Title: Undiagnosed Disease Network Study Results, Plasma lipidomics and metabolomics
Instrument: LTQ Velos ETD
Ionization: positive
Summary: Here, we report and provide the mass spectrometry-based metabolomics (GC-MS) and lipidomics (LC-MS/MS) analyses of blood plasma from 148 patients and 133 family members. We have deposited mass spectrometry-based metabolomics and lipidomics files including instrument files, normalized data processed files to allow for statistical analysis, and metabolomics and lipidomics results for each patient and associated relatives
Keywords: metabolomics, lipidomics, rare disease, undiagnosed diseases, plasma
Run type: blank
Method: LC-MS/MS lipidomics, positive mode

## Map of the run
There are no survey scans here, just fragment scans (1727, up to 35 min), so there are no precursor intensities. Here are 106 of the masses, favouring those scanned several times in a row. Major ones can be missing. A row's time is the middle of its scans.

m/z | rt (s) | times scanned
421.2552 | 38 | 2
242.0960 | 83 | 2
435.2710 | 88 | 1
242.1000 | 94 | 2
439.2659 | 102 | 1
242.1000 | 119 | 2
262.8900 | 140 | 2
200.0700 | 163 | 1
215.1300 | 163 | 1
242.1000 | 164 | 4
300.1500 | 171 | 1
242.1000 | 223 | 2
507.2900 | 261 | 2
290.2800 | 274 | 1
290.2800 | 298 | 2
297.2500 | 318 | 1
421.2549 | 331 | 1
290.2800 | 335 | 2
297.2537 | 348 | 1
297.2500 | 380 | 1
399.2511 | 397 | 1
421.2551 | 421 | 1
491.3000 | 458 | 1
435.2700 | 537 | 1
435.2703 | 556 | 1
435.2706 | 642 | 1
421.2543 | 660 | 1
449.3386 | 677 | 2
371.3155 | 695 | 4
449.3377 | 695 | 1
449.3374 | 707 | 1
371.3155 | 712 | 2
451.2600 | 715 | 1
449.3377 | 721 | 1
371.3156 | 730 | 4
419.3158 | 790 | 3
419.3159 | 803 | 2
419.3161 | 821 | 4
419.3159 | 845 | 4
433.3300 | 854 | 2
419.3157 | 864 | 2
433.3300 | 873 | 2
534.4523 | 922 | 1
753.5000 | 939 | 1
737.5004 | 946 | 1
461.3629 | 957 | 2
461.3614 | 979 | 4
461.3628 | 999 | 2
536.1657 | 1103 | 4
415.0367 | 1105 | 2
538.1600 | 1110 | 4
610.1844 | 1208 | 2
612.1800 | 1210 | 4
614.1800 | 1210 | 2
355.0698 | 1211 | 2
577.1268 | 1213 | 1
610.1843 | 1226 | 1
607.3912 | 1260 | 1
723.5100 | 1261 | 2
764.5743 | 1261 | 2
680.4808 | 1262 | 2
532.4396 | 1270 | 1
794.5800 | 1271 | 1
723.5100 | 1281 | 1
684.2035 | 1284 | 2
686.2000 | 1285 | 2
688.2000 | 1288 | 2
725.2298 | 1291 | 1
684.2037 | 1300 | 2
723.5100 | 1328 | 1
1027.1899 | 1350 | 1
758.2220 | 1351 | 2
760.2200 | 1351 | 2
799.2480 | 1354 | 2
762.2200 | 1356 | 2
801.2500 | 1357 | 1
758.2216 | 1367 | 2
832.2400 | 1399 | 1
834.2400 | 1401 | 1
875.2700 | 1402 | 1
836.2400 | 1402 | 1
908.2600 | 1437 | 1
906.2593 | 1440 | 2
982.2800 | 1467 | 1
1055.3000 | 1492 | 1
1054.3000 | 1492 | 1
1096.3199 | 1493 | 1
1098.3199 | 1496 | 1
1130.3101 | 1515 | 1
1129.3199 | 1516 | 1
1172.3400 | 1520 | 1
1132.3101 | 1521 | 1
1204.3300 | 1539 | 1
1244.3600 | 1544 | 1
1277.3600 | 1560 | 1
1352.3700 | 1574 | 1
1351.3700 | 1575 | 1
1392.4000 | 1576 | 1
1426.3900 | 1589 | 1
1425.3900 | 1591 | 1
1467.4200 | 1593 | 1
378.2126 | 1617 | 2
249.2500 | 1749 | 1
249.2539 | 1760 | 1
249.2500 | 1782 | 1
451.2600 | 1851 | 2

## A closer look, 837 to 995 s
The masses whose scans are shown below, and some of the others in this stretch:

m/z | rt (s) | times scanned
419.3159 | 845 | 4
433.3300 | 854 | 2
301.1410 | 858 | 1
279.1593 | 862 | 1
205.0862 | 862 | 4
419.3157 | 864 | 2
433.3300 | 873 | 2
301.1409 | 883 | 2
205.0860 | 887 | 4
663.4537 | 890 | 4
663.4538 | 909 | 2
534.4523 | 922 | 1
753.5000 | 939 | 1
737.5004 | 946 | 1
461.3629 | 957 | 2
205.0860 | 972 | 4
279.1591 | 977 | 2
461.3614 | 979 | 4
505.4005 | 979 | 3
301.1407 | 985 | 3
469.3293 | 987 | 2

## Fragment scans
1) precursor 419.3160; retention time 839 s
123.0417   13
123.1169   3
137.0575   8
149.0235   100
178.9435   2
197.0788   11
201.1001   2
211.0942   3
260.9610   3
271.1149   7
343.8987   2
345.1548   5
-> Likely formula C26H42O4 ([M+H]+, ion C26H43O4+). Estimated probability 0.76. Likely class: Benzene and substituted derivatives. A better scan would help confirm this.
Peak assignments: 149.0235 C8H5O3+
Candidates for C26H42O4 [M+H]+, with the chance of each: 0.07 Diisononyl phthalate, CC(C)CCCCCCOC(=O)c1ccccc1C(=O)OCCCCCCC(C)C; 0.04 Octyl decyl phthalate, CCCCCCCCCCOC(=O)c1ccccc1C(=O)OCCCCCCCC; 0.03 Di(2-nonyl) phthalate, CCCCCCCC(C)OC(=O)c1ccccc1C(=O)OC(C)CCCCCCC; 0.86 not listed

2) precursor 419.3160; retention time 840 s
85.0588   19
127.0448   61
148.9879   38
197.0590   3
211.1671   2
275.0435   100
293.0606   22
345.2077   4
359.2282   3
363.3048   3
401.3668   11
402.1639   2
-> Best ion formula, uncertain: C26H43O4+. A better scan would help confirm this. Much of the strong signal is not assigned to this ion.

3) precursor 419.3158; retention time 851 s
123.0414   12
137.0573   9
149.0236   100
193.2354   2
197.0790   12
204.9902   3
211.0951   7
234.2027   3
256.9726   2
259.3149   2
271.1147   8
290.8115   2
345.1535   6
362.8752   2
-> Best ion formula, uncertain: C26H43O4+. Estimated probability 0.90. Likely class: Benzene and substituted derivatives. A better scan would help confirm this.
Peak assignments: 149.0236 C8H5O3+; 211.0951 C11H15O4+

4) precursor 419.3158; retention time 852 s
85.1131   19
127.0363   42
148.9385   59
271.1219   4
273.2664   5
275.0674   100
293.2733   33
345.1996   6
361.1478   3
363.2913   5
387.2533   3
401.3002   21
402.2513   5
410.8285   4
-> Best ion formula, uncertain: C26H43O4+. Much of the strong signal is not assigned to this ion.

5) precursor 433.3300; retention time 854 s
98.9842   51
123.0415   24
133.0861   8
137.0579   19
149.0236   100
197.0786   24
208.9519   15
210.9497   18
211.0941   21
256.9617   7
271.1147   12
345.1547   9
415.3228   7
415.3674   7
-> Best ion formula, uncertain: C27H45O4+. A better scan would help confirm this.

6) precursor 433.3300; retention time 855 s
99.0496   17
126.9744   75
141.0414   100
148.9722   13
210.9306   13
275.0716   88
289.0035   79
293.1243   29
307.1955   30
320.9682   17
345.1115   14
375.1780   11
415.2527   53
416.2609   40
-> Best ion formula, uncertain: C27H45O4+. A better scan would help confirm this. Much of the strong signal is not assigned to this ion.

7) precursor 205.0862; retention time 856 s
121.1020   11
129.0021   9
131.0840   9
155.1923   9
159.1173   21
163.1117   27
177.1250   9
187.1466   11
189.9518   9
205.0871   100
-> Best ion formula, uncertain: C12H13O3+. A better scan would help confirm this.

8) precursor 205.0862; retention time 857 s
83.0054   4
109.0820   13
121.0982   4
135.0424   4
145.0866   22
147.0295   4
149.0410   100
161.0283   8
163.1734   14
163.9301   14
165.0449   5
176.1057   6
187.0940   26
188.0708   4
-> Best ion formula, uncertain: C12H13O3+. A better scan would help confirm this. Much of the strong signal is not assigned to this ion.

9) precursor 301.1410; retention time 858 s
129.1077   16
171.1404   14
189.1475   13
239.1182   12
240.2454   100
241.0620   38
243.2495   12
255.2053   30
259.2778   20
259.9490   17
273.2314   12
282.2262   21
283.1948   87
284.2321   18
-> Best ion formula, uncertain: C16H22NaO4+. A better scan would help confirm this. Much of the strong signal is not assigned to this ion.

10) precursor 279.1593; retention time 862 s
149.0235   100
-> Tentatively Dibutyl phthalate, CCCCOC(=O)c1ccccc1C(=O)OCCCC or a related isomer (C16H22O4, [M+H]+). Estimated probability 0.52. Likely class: Benzene and substituted derivatives.
Peak assignments: 149.0235 C8H5O3+ loss of C8H18O

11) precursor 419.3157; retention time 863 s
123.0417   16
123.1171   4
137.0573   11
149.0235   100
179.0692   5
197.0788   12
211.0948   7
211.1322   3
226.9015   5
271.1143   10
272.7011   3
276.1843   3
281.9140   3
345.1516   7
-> The ion is C26H43O4+. Estimated probability 0.92. Likely class: Benzene and substituted derivatives. A better scan would help confirm this.
Peak assignments: 123.1171 C9H15+; 149.0235 C8H5O3+; 179.0692 C10H11O3+

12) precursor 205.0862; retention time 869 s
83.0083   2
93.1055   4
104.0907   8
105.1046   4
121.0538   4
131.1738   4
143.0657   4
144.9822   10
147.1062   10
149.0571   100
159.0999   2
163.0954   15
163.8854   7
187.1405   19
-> Best ion formula, uncertain: C12H13O3+. A better scan would help confirm this. Much of the strong signal is not assigned to this ion.

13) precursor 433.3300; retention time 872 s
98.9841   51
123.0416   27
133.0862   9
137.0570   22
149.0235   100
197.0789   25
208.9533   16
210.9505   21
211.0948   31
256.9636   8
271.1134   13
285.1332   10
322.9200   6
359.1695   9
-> Best ion formula, uncertain: C27H45O4+. A better scan would help confirm this.

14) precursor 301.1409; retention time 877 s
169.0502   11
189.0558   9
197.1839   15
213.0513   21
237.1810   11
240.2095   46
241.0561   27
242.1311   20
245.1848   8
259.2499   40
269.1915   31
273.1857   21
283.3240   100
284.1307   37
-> The ion is C16H22NaO4+. Another ion of the same compound would help confirm this. Much of the strong signal is not assigned to this ion.

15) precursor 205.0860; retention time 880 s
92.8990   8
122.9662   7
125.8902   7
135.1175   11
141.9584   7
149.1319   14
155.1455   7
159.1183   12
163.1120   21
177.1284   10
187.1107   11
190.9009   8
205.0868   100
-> Best ion formula, uncertain: C12H13O3+. A better scan would help confirm this.

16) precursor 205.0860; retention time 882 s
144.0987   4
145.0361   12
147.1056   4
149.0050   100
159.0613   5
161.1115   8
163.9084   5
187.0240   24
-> Best ion formula, uncertain: C12H13O3+. A better scan would help confirm this. Much of the strong signal is not assigned to this ion.

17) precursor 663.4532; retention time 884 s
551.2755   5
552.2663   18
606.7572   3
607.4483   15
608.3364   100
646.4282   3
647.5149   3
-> The ion is C42H64O4P+. A better scan would help confirm this. Much of the strong signal is not assigned to this ion.

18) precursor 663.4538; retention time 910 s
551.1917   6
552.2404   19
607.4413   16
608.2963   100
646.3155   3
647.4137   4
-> The ion is C42H64O4P+. A better scan would help confirm this. Much of the strong signal is not assigned to this ion.

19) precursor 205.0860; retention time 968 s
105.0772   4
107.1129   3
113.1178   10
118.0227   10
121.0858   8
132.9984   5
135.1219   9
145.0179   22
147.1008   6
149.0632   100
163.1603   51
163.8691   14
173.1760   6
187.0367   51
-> Best ion formula, uncertain: C12H13O3+. A better scan would help confirm this. Much of the strong signal is not assigned to this ion.

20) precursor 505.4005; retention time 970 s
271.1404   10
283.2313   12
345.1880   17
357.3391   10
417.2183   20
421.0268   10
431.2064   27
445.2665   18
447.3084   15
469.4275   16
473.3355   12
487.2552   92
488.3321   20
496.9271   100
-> Best ion formula, uncertain: C30H53N2O4+. A better scan would help confirm this. Much of the strong signal is not assigned to this ion.

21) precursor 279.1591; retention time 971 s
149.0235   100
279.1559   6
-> Tentatively Dibutyl phthalate, CCCCOC(=O)c1ccccc1C(=O)OCCCC or a related isomer (C16H22O4, [M+H]+). Estimated probability 0.52. Likely class: Benzene and substituted derivatives.
Peak assignments: 149.0235 C8H5O3+ loss of C8H18O; 279.1559 C16H23O4+ precursor

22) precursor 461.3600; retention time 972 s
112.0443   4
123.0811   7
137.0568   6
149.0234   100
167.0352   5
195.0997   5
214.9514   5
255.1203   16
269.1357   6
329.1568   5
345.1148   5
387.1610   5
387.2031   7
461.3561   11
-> Likely formula C29H48O4 ([M+H]+, ion C29H49O4+). A better scan would help confirm this. Estimated probability 0.90.
Peak assignments: 123.0811 C8H11O+; 149.0234 C8H5O3+
Candidates for C29H48O4 [M+H]+, with the chance of each: 0.19 1-O-decyl 2-O-undecyl benzene-1,2-dicarboxylate, CCCCCCCCCCCOC(=O)c1ccccc1C(=O)OCCCCCCCCCC; 0.09 2-henicosoxycarbonylbenzoic acid, CCCCCCCCCCCCCCCCCCCCCOC(=O)c1ccccc1C(=O)O; 0.72 not listed

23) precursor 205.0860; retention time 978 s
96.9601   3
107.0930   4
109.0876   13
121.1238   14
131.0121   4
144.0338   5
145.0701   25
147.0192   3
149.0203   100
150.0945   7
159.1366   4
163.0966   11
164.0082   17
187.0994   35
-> Best ion formula, uncertain: C12H13O3+. A better scan would help confirm this. Much of the strong signal is not assigned to this ion.

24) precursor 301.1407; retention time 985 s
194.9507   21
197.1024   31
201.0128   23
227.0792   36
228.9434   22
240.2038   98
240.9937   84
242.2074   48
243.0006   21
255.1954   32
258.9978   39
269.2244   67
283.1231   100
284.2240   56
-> The ion is C16H22NaO4+. Another ion of the same compound would help confirm this. Much of the strong signal is not assigned to this ion.

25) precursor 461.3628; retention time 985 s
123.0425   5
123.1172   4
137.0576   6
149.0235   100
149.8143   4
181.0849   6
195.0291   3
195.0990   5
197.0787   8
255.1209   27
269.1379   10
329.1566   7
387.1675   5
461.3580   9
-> Likely formula C29H48O4 ([M+H]+, ion C29H49O4+). A better scan would help confirm this. Estimated probability 0.91.
Peak assignments: 123.1172 C9H15+; 149.0235 C8H5O3+; 181.0849 C10H13O3+; 461.3580 C29H49O4+ precursor
Candidates for C29H48O4 [M+H]+, with the chance of each: 0.21 1-O-decyl 2-O-undecyl benzene-1,2-dicarboxylate, CCCCCCCCCCCOC(=O)c1ccccc1C(=O)OCCCCCCCCCC; 0.10 2-henicosoxycarbonylbenzoic acid, CCCCCCCCCCCCCCCCCCCCCOC(=O)c1ccccc1C(=O)O; 0.69 not listed

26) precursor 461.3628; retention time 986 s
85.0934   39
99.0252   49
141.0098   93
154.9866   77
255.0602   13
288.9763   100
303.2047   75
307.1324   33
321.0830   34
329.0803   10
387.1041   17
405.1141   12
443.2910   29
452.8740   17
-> Best ion formula, uncertain: C29H49O4+. A better scan would help confirm this. Much of the strong signal is not assigned to this ion.

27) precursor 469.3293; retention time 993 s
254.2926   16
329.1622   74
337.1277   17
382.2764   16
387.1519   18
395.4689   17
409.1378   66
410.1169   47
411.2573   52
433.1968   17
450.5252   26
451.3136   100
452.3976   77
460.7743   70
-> Best ion formula, uncertain: C30H45O4+.

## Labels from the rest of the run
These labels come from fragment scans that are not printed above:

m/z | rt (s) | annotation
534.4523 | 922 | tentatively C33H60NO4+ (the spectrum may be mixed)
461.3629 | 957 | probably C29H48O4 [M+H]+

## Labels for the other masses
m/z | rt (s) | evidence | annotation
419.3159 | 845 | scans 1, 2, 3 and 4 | probably C26H42O4 [M+H]+
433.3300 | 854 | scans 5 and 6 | tentatively C27H45O4+
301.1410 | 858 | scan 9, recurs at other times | tentatively C16H22NaO4+ (the spectrum may be mixed) (perhaps background, or a peak's tail)
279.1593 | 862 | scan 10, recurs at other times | tentatively Dibutyl phthalate or an isomer, C16H22O4 [M+H]+, usually a lab contaminant (perhaps background, or a peak's tail)
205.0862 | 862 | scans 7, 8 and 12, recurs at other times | tentatively C12H13O3+ (perhaps background, or a peak's tail)
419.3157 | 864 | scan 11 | probably C26H43O4+
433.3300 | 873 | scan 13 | tentatively C27H45O4+
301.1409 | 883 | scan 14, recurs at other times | probably C16H22NaO4+ (the spectrum may be mixed) (perhaps background, or a peak's tail)
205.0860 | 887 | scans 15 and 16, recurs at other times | tentatively C12H13O3+ (perhaps background, or a peak's tail)
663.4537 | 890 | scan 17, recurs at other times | probably C42H64O4P+ (the spectrum may be mixed) (perhaps background, or a peak's tail)
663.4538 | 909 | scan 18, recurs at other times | probably C42H64O4P+ (the spectrum may be mixed) (perhaps background, or a peak's tail)
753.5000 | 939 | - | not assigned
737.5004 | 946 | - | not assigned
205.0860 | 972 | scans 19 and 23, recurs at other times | tentatively C12H13O3+ (the spectrum may be mixed) (perhaps background, or a peak's tail)
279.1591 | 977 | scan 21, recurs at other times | tentatively Dibutyl phthalate or an isomer, C16H22O4 [M+H]+, usually a lab contaminant (perhaps background, or a peak's tail)
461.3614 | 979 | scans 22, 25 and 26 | probably C29H48O4 [M+H]+
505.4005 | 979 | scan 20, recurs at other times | tentatively C30H53N2O4+ (the spectrum may be mixed) (perhaps background, or a peak's tail)
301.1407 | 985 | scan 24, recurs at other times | probably C16H22NaO4+ (the spectrum may be mixed) (perhaps background, or a peak's tail)
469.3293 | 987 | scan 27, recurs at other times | tentatively C30H45O4+ (perhaps background, or a peak's tail)